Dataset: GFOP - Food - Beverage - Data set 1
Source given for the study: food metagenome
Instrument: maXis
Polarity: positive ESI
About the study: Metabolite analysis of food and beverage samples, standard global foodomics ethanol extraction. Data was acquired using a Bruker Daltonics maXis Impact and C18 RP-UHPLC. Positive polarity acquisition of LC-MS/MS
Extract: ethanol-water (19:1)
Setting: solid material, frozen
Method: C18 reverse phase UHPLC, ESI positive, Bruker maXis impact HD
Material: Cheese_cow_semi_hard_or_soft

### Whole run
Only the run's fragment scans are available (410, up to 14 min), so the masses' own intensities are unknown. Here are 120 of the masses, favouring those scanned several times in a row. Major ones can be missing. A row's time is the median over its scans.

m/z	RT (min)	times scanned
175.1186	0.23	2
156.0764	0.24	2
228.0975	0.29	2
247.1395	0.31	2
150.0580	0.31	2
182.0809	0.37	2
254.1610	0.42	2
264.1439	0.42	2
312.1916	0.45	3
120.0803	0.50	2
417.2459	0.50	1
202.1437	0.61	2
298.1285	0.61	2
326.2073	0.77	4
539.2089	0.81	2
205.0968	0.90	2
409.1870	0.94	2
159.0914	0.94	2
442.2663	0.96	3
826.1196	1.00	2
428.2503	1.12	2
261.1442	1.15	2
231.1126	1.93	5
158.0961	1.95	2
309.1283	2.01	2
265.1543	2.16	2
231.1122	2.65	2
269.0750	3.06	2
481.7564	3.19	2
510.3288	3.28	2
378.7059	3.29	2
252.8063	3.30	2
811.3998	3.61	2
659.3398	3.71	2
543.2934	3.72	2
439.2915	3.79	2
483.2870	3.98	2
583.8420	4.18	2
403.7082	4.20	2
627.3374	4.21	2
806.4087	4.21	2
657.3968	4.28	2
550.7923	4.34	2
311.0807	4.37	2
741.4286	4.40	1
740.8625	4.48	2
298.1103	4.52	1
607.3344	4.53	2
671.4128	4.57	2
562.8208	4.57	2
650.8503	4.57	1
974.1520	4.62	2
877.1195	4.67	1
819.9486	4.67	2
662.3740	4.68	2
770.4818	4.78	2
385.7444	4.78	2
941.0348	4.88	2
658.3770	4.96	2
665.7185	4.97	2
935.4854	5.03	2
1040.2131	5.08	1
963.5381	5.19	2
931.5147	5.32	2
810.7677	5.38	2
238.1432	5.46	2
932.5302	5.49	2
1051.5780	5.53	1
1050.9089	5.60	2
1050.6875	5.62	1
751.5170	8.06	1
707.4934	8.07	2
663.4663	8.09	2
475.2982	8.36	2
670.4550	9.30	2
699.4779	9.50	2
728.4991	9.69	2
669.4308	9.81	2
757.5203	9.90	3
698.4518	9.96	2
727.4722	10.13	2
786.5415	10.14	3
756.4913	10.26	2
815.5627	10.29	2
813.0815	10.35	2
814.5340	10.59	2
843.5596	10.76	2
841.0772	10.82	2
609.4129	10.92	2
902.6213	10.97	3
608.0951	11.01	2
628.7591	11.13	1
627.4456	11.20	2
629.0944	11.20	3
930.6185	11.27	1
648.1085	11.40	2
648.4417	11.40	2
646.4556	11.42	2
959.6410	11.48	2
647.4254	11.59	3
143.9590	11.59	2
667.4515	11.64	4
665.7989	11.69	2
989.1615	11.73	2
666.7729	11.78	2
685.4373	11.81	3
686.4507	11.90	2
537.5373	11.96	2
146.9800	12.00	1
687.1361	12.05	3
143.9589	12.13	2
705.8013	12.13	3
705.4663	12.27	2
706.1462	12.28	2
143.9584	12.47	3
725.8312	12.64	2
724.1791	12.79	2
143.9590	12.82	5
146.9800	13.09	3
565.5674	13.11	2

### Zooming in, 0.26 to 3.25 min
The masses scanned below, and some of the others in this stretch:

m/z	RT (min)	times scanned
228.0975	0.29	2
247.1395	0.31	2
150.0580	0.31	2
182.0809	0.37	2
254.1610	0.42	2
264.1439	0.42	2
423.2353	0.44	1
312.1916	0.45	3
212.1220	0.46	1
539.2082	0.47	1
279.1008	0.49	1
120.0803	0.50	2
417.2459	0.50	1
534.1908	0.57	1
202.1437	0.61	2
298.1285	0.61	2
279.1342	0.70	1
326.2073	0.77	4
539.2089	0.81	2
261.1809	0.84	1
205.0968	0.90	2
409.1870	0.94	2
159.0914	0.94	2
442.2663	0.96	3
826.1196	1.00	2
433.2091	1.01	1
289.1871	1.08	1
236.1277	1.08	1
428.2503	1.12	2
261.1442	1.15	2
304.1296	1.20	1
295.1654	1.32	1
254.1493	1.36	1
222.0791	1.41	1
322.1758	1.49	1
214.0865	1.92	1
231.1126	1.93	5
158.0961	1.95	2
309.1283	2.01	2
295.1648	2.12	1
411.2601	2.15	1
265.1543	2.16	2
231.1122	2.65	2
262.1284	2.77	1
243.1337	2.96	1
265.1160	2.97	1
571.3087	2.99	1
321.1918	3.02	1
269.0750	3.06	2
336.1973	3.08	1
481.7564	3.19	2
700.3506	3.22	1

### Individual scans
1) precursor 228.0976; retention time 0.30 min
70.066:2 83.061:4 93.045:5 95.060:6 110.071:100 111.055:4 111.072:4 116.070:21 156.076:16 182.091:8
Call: Likely formula C9H13N3O4 ([M+H]+, ion C9H14N3O4+). Likely class: Carboxylic acids and derivatives.
Peaks: 83.061 C4H7N2+; 93.045 C5H5N2+; 95.060 C5H7N2+; 110.071 C5H8N3+; 111.055 C5H7N2O+; 116.070 C5H10NO2+; 156.076 C6H10N3O2+ (C3H4O2 lost); 182.091 C8H12N3O2+ (CH2O2 lost)

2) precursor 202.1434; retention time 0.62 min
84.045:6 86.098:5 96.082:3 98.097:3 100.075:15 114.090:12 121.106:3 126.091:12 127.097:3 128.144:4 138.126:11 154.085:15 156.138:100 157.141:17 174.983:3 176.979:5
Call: Likely formula C10H19NO3 ([M+H]+, ion C10H20NO3+). Likely class: Carboxylic acids and derivatives. A better scan would help confirm this.
Peaks: 84.045 C4H6NO+; 100.075 C5H10NO+; 114.090 C6H12NO+ (C4H8O2 lost); 126.091 C7H12NO+ (C3H8O2 lost); 154.085 C8H12NO2+; 156.138 C9H18NO+ (CH2O2 lost)
Structure candidates for C10H19NO3 [M+H]+, most likely first: CC(=O)C(C)NC(CC(C)C)C(=O)O (in silico) 0.15; 4-methyl-2-(2-oxobutylamino)pentanoic acid, CCC(=O)CNC(CC(C)C)C(=O)O 0.06; not listed 0.79

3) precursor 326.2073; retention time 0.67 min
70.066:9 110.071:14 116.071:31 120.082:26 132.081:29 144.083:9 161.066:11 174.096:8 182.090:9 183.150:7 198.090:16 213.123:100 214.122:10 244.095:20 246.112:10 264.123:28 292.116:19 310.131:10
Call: [M+H]+ of C16H27N3O4; a weak lead is Ile-Pro-Pro, CCC(C)C(N)C(=O)N1CCCC1C(=O)N1CCCC1C(=O)O or something close to it. Likely class: Polypeptides.
Peaks: 70.066 C4H8N+; 110.071 C5H8N3+; 116.071 C5H10NO2+; 132.081 C9H10N+; 213.123 C10H17N2O3+; 214.122 C14H16NO+
Structure candidates for C16H27N3O4 [M+H]+, most likely first: Ile-Pro-Pro, CCC(C)C(N)C(=O)N1CCCC1C(=O)N1CCCC1C(=O)O 0.25; Leu-Pro-Pro, CC(C)CC(N)C(=O)N1CCCC1C(=O)N1CCCC1C(=O)O 0.19; not listed 0.56

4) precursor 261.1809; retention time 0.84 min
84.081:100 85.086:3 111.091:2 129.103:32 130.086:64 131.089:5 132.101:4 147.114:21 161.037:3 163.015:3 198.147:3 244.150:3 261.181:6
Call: Low-mass fragments fit 130.086 C6H12NO2+, 84.081 C5H10N+. Formula: undetermined. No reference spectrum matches.

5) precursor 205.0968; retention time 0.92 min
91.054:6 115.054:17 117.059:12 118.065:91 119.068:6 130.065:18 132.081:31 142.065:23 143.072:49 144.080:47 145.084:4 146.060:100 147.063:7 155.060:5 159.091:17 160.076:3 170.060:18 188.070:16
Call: [M+H]+ of Tryptophan (C11H12N2O2); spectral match. NC(Cc1c[nH]c2ccccc12)C(=O)O.
Peaks: 91.054 C7H7+; 115.054 C9H7+ (C2H6N2O2 lost); 118.065 C8H8N+ (*c1c[nH]c2ccccc12); 130.065 C9H8N+ indolylmethyl (quinolinium); 132.081 C9H10N+ (*Cc1c[nH]c2ccccc12); 142.065 C10H8N+ (CH5NO2 lost); 143.072 C10H9N+•; 144.080 C10H10N+ (CH3NO2 lost); 146.060 C9H8NO+ (C2H5NO lost); 159.091 C10H11N2+ tryptophan immonium; 170.060 C11H8NO+ (H2O + NH3 lost); 188.070 C11H10NO2+ (NH3 lost)

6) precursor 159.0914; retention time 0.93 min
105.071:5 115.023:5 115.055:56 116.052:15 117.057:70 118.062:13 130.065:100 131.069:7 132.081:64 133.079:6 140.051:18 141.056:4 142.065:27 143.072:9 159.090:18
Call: Likely formula C10H10N2 ([M+H]+, ion C10H11N2+). Likely class: Indoles and derivatives.
Peaks: 115.055 C9H7+ (CH4N2 lost); 117.057 C8H7N+•; 130.065 C9H8N+ (CH3N lost); 132.081 C9H10N+ (HCN lost); 142.065 C10H8N+ (NH3 lost); 159.090 precursor
Structure candidates for C10H10N2 [M+H]+, most likely first: 1,2,3,4-tetrahydropyrrolo[2,3-b]indole, c1ccc2c3c([nH]c2c1)NCC3 0.39; 3-(aziridin-2-yl)-1H-indole, c1ccc2c(C3CN3)c[nH]c2c1 0.10; 2-(1H-indol-3-yl)ethanimine, N=CCc1c[nH]c2ccccc12 0.06; not listed 0.45

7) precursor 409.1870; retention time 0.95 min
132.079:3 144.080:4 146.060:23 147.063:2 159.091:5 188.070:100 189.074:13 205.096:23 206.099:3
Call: Comes out with scan 5, and together they fit one molecule, C11H12N2O2, as [M+H]+ there and [2M+H]+ here. The ion is then C22H25N4O4+.
Peaks: 144.080 C10H10N+; 146.060 C9H8NO+; 159.091 C10H11N2+; 188.070 C11H10NO2+; 205.096 C11H13N2O2+

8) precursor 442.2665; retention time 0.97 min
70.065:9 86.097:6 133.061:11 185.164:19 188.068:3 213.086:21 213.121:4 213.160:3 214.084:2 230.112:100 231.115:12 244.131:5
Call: Likely formula C20H35N5O6 ([M+H]+, ion C20H36N5O6+).
Peaks: 70.065 C4H8N+; 133.061 C4H9N2O3+; 185.164 C10H21N2O+; 213.086 C9H13N2O4+; 230.112 C9H16N3O4+
Structure candidates for C20H35N5O6 [M+H]+, most likely first: CCC(C)C(N)C(=O)NC(C(=O)N1CCCC1C(=O)NC(CC(N)=O)C(=O)O)C(C)C (in silico) 0.10; CC(C)CC(N)C(=O)NC(C(=O)N1CCCC1C(=O)NC(CC(N)=O)C(=O)O)C(C)C (in silico) 0.07; not listed 0.83

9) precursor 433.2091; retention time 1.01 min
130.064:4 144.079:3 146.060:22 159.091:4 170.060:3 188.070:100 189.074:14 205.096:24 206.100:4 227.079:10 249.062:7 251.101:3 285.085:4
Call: Likely formula C21H28N4O6 ([M+H]+, ion C21H29N4O6+).
Peaks: 130.064 C9H8N+; 146.060 C9H8NO+; 188.070 C11H10NO2+; 205.096 C11H13N2O2+; 227.079 C10H13NO5+•

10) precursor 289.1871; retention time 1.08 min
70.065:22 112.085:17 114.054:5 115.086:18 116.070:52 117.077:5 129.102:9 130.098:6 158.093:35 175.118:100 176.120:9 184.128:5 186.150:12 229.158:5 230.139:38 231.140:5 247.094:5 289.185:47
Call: Likely formula C12H24N4O4 ([M+H]+, ion C12H25N4O4+).
Peaks: 70.065 C4H8N+; 114.054 C5H8NO2+; 115.086 C5H11N2O+; 116.070 C5H10NO2+; 129.102 C6H13N2O+; 158.093 C6H12N3O2+; 175.118 C6H15N4O2+; 289.185 precursor

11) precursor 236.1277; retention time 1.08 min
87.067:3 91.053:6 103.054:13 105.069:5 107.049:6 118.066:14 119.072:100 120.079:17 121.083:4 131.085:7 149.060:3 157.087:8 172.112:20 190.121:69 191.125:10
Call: Likely formula C13H17NO3 ([M+H]+, ion C13H18NO3+). Likely class: Carboxylic acids and derivatives.
Peaks: 103.054 C8H7+; 105.069 C8H9+; 107.049 C7H7O+; 119.072 C8H9N+•; 131.085 C10H11+; 172.112 C12H14N+ (CH2O2 + H2O lost); 190.121 C12H16NO+ (CH2O2 lost)
Structure candidates for C13H17NO3 [M+H]+, most likely first: CC(=O)C(C)NC(Cc1ccccc1)C(=O)O (in silico) 0.19; not listed 0.81

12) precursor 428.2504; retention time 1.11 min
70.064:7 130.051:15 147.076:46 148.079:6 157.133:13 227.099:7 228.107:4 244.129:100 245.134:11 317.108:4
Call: Likely formula C19H33N5O6 ([M+H]+, ion C19H34N5O6+). Likely class: Polypeptides.
Peaks: 147.076 C5H11N2O3+; 157.133 C8H17N2O+; 227.099 C5H15N4O6+; 244.129 C10H18N3O4+
Structure candidates for C19H33N5O6 [M+H]+, most likely first: CCC(C)C(NC(=O)C(C)N)C(=O)N1CCCC1C(=O)NC(CCC(N)=O)C(=O)O (in silico) 0.10; CC(C)CC(NC(=O)C(C)N)C(=O)N1CCCC1C(=O)NC(CCC(N)=O)C(=O)O (in silico) 0.07; not listed 0.83

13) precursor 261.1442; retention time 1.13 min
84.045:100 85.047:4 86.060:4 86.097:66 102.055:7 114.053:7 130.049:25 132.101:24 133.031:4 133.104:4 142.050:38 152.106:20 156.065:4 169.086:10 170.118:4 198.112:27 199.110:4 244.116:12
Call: gamma-Glutamylleucine, C11H20N2O5, [M+H]+, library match (level 2). SMILES CC(C)CC(NC(=O)CCC(N)C(=O)O)C(=O)O No standard was run, so an isomer is possible.
Peaks: 84.045 C4H6NO+; 86.097 C5H12N+; 130.049 C5H8NO3+; 132.101 C6H14NO2+; 142.050 C6H8NO3+; 152.106 C9H14NO+; 170.118 C9H16NO2+ (C2H5NO3 lost); 198.112 C10H16NO3+ (CH5NO2 lost)

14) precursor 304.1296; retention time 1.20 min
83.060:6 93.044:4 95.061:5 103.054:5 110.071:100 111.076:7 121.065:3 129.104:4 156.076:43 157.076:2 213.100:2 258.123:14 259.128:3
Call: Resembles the [M+H]+ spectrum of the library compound (O=C(Cc1ccccc1)NC(Cc1cnc[nH]1)C(=O)O, m/z 274.1186); the precursor differs by +CH2O. Ion C15H18N3O4+, neutral C15H17N3O4.
Peaks: 83.060 C4H7N2+; 93.044 C5H5N2+; 110.071 C5H8N3+; 121.065 C8H9O+; 156.076 C6H10N3O2+; 258.123 C14H16N3O2+ (CH2O2 lost)

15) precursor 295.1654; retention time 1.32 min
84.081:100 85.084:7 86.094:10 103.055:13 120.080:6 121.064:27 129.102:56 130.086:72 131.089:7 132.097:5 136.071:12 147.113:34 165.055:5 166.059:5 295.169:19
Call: Likely formula C15H22N2O4 ([M+H]+, ion C15H23N2O4+). Likely class: Carboxylic acids and derivatives.
Peaks: 84.081 C5H10N+; 120.080 C8H10N+; 121.064 C8H9O+; 129.102 C6H13N2O+; 130.086 C6H12NO2+; 147.113 C6H15N2O2+; 165.055 C9H9O3+

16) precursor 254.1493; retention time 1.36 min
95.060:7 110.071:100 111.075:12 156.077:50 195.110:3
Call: [M+H]+ of C12H19N3O3: 2-(hexanoylamino)-3-(1H-imidazol-5-yl)propanoic acid, CCCCCC(=O)NC(Cc1cnc[nH]1)C(=O)O, or an isomer much like it. Likely class: Carboxylic acids and derivatives.
Peaks: 95.060 C5H7N2+; 110.071 C5H8N3+; 156.077 C6H10N3O2+ (C6H10O lost)
Structure candidates for C12H19N3O3 [M+H]+, most likely first: 2-(hexanoylamino)-3-(1H-imidazol-5-yl)propanoic acid, CCCCCC(=O)NC(Cc1cnc[nH]1)C(=O)O 0.37; His-C6:0, CCCCCC(=O)NC(Cc1ncc[nH]1)C(=O)O 0.04; not listed 0.59

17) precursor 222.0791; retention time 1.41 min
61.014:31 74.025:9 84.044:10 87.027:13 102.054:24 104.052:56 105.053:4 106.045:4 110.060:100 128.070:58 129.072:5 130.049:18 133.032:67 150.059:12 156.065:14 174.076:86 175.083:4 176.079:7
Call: Likely formula C8H15NO4S ([M+H]+, ion C8H16NO4S+). Likely class: Carboxylic acids and derivatives.
Peaks: 84.044 C4H6NO+; 87.027 C4H7S+; 102.054 C4H8NO2+; 104.052 C4H10NS+; 110.060 C6H8NO+; 128.070 C6H10NO2+ (C2H6O2S lost); 130.049 C5H8NO3+ (C3H8OS lost); 133.032 C5H9O2S+ (C3H7NO2 lost); 150.059 C5H12NO2S+ (C3H4O2 lost); 156.065 C7H10NO3+; 174.076 C7H12NO4+ (CH4S lost)
Structure candidates for C8H15NO4S [M+H]+, most likely first: N-lactoyl-Methionine, CSCCC(NC(=O)C(C)O)C(=O)O 0.21; not listed 0.79

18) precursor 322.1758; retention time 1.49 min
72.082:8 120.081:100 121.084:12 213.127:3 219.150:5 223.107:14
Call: [M+H]+ of C16H23N3O4; probably Val-Phe-Gly, CC(C)C(N)C(=O)NC(Cc1ccccc1)C(=O)NCC(=O)O or a near isomer. Likely class: Polypeptides.
Peaks: 120.081 C8H10N+; 223.107 C11H15N2O3+ (C5H9NO lost)

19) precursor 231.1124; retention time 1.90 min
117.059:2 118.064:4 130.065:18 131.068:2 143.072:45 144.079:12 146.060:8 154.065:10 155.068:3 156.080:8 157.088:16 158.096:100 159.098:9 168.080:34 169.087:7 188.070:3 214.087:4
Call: Tetrahydroharman-3-carboxylic acid, C13H14N2O2, [M+H]+, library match (level 2). SMILES OC(=O)C1Cc2c([nH]c3ccccc23)C(C)N1 Isomers are not excluded.
Peaks: 118.064 C8H8N+; 130.065 C9H8N+ indolylmethyl (quinolinium); 143.072 C10H9N+•; 146.060 C9H8NO+ (C4H7NO lost); 154.065 C11H8N+ (C2H7NO2 lost); 156.080 C11H10N+ (C2H5NO2 lost); 157.088 C11H11N+•; 158.096 C11H12N+ (C2H3NO2 lost); 168.080 C12H10N+ (CH5NO2 lost); 188.070 C11H10NO2+ (C2H5N lost); 214.087 C13H12NO2+ (NH3 lost)

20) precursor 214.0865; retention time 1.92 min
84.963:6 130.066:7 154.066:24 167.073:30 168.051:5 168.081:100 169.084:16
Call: Appears at about the same time as scan 19, and the two masses fit one molecule, C13H14N2O2, as [M+H]+ there and [M+H-NH3]+ here. So this ion is probably C13H12NO2+.
Peaks: 154.066 C11H8N+ (C2H4O2 lost); 167.073 C12H9N+•; 168.081 C12H10N+ (CH2O2 lost)
Structure candidates for C13H11NO2 [M+H]+, most likely first: 5-(1H-indol-3-yl)penta-2,4-dienoic acid, O=C(O)C=CC=Cc1c[nH]c2ccccc12 0.05; 2-(3H-pyrrolo[1,2-a]indol-3-yl)acetic acid, O=C(O)CC1C=Cn2c1cc1ccccc12 0.05; not listed 0.90

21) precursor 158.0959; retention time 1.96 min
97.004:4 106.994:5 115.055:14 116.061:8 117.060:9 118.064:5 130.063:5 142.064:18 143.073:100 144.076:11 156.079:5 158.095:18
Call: The ion is C11H12N+. May be an in-source fragment.
Peaks: 118.064 C8H8N+ (C3H4 lost); 143.073 C10H9N+•; 158.095 precursor

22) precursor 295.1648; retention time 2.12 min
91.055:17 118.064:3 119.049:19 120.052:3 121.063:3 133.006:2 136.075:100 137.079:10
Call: C15H22N2O4, seen as [M+H]+. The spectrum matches H-Tyr-Leu-OH, N(C(=O)C(N)Cc1ccc(O)cc1)C(CC(C)C)C(=O)O (MSI level 2). Ambiguous: H-Tyr-Ile-OH (CCC(C)C(NC(=O)C(N)Cc1ccc(O)cc1)C(=O)O) fits too. (Carboxylic acids and derivatives).
Peaks: 91.055 C7H7+; 119.049 C8H7O+; 136.075 C8H10NO+

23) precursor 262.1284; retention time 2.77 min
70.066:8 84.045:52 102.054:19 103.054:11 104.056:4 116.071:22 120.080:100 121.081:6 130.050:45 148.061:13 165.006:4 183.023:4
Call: Likely formula C11H19NO6 ([M+H]+, ion C11H20NO6+). Likely class: Carboxylic acids and derivatives.
Peaks: 84.045 C4H6NO+; 102.054 C4H8NO2+; 103.054 C8H7+; 116.071 C5H10NO2+; 120.080 C8H10N+; 130.050 C5H8NO3+

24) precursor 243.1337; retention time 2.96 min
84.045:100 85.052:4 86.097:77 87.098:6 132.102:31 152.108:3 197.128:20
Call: Level 3: related to the [M+H]+ ion of Pyroglutamylvaline, CC(C)C(NC(=O)C1CCC(=O)N1)C(=O)O, with +CH2 (+14.0157 Da). That gives C11H18N2O4 ([M+H]+). Suggests one more CH2 (methylated form or homolog). The link is tentative.
Peaks: 84.045 C4H6NO+; 86.097 C5H12N+; 132.102 C6H14NO2+; 197.128 C10H17N2O2+ (CH2O2 lost)

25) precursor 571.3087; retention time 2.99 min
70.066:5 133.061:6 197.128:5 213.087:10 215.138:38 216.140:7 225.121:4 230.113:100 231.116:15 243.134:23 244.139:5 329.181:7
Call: Likely formula C25H42N6O9 ([M+H]+, ion C25H43N6O9+). Likely class: Polypeptides.
Peaks: 70.066 C4H8N+; 133.061 C4H9N2O3+; 197.128 C10H17N2O2+; 215.138 C10H19N2O3+; 230.113 C9H16N3O4+
Structure candidates for C25H42N6O9 [M+H]+, most likely first: CCC(C)C(NC(=O)C(N)CCC(=O)O)C(=O)NC(C(=O)N1CCCC1C(=O)NC(CC(N)=O)C(=O)O)C(C)C 0.49; not listed 0.51

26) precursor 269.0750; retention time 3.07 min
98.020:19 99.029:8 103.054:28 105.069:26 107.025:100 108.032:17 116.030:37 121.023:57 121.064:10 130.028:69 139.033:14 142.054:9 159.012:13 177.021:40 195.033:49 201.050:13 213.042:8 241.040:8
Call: Low-mass fragments fit 103.054 C8H7+. Formula: undetermined. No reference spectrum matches.

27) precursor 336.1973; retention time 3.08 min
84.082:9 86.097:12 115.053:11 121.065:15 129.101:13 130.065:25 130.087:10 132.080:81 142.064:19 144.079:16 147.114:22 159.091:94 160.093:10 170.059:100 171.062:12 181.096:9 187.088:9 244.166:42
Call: Low-mass fragments fit 132.080 C9H10N+, 130.065 C9H8N+, 121.065 C8H9O+, 115.053 C9H7+, 86.097 C5H12N+. Formula: undetermined. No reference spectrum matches.

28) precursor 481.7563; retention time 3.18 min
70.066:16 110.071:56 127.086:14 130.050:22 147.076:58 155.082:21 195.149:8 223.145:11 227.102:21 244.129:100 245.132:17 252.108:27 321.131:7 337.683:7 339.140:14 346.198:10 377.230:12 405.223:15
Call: Low-mass fragments fit 147.076 C5H11N2O3+, 130.050 C5H8NO3+, 127.086 C6H11N2O+, 110.071 C5H8N3+. Formula: undetermined. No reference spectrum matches.

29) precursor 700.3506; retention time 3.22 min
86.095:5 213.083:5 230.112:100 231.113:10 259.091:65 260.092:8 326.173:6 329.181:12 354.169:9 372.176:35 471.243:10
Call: [M+H]+ of C30H49N7O12; a weak lead is CCC(C)C(NC(=O)C(CCC(=O)O)NC(=O)C(N)CCC(=O)O)C(=O)NC(C(=O)N1CCCC1C(=O)NC(CC(N)=O)C(=O)O)C(C)C or something close to it.
Peaks: 213.083 C4H13N4O6+; 230.112 C9H16N3O4+; 231.113 C13H15N2O2+; 259.091 C10H15N2O6+; 326.173 C16H20N7O+
Structure candidates for C30H49N7O12 [M+H]+, most likely first: CCC(C)C(NC(=O)C(CCC(=O)O)NC(=O)C(N)CCC(=O)O)C(=O)NC(C(=O)N1CCCC1C(=O)NC(CC(N)=O)C(=O)O)C(C)C 0.33; not listed 0.67

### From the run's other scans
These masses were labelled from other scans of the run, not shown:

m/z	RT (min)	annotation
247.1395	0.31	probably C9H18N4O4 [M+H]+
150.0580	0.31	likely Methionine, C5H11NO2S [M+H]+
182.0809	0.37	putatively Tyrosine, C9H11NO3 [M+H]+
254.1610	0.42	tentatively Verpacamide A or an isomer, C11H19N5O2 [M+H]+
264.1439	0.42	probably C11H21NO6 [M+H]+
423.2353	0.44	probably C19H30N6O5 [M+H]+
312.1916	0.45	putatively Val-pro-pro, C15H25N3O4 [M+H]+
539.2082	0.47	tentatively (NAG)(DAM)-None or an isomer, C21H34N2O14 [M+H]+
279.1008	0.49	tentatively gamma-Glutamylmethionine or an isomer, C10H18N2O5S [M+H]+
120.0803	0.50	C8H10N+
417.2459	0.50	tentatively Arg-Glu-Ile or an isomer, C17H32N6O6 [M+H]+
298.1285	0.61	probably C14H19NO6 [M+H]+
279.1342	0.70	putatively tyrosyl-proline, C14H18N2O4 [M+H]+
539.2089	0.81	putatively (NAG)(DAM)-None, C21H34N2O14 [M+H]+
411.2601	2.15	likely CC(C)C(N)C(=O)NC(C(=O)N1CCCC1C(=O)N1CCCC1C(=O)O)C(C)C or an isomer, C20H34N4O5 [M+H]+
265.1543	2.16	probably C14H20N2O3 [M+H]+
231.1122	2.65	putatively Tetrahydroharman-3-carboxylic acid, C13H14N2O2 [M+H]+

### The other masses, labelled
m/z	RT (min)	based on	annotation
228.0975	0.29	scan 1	probably C9H13N3O4 [M+H]+
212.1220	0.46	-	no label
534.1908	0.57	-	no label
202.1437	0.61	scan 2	probably C10H19NO3 [M+H]+
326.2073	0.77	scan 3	tentatively Ile-Pro-Pro or an isomer, C16H27N3O4 [M+H]+
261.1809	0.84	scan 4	no label
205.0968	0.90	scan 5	putatively Tryptophan, C11H12N2O2 [M+H]+
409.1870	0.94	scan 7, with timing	probably [2M+H]+ of the molecule that gives 205.0968 (putatively Tryptophan)
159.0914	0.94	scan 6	probably C10H10N2 [M+H]+
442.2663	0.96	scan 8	probably C20H35N5O6 [M+H]+
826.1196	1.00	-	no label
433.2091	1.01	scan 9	probably C21H28N4O6 [M+H]+
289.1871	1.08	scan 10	probably C12H24N4O4 [M+H]+
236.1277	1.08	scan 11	probably C13H17NO3 [M+H]+
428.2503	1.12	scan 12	probably C19H33N5O6 [M+H]+
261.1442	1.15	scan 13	putatively gamma-Glutamylleucine or an isomer, C11H20N2O5 [M+H]+
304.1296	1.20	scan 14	probably C15H17N3O4 [M+H]+
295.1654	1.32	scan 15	probably C15H22N2O4 [M+H]+
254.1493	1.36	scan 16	2-(hexanoylamino)-3-(1H-imidazol-5-yl)propanoic acid or an isomer, C12H19N3O3 [M+H]+
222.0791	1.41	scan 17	probably C8H15NO4S [M+H]+
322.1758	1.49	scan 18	likely Val-Phe-Gly or an isomer, C16H23N3O4 [M+H]+
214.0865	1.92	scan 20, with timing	probably [M+H-NH3]+ of the molecule that gives 231.1126 (putatively Tetrahydroharman-3-carboxylic acid)
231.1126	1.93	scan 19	putatively Tetrahydroharman-3-carboxylic acid, C13H14N2O2 [M+H]+
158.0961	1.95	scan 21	probably C11H12N+
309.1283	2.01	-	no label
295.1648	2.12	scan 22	putatively H-Tyr-Leu-OH or an isomer, C15H22N2O4 [M+H]+
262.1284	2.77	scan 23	probably C11H19NO6 [M+H]+
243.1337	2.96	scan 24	probably C11H18N2O4 [M+H]+
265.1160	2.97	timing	probably [M+Na]+ of the molecule that gives 243.1337 (C11H18N2O4)
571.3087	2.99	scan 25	probably C25H42N6O9 [M+H]+
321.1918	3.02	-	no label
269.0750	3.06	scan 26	no label
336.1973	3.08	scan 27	no label
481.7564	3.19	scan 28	no label
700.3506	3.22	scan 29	tentatively CCC(C)C(NC(=O)C(CCC(=O)O)NC(=O)C(N)CCC(=O)O)C(=O)NC(C(=O)N1CCCC1C(=O)NC(CC(N)=O)C(=O)O)C(C)C or an isomer, C30H49N7O12 [M+H]+

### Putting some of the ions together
- At 0.90 min, 2 masses probably come from one molecule, putatively Tryptophan (C11H12N2O2): 205.0968 [M+H]+ and 409.1870 [2M+H]+.
- At 1.93 min, 2 masses probably come from one molecule, putatively Tetrahydroharman-3-carboxylic acid (C13H14N2O2): 231.1126 [M+H]+ and 214.0865 [M+H-NH3]+.
- At 2.96 min, 2 masses probably come from one molecule, C11H18N2O4: 243.1337 [M+H]+ and 265.1160 [M+Na]+.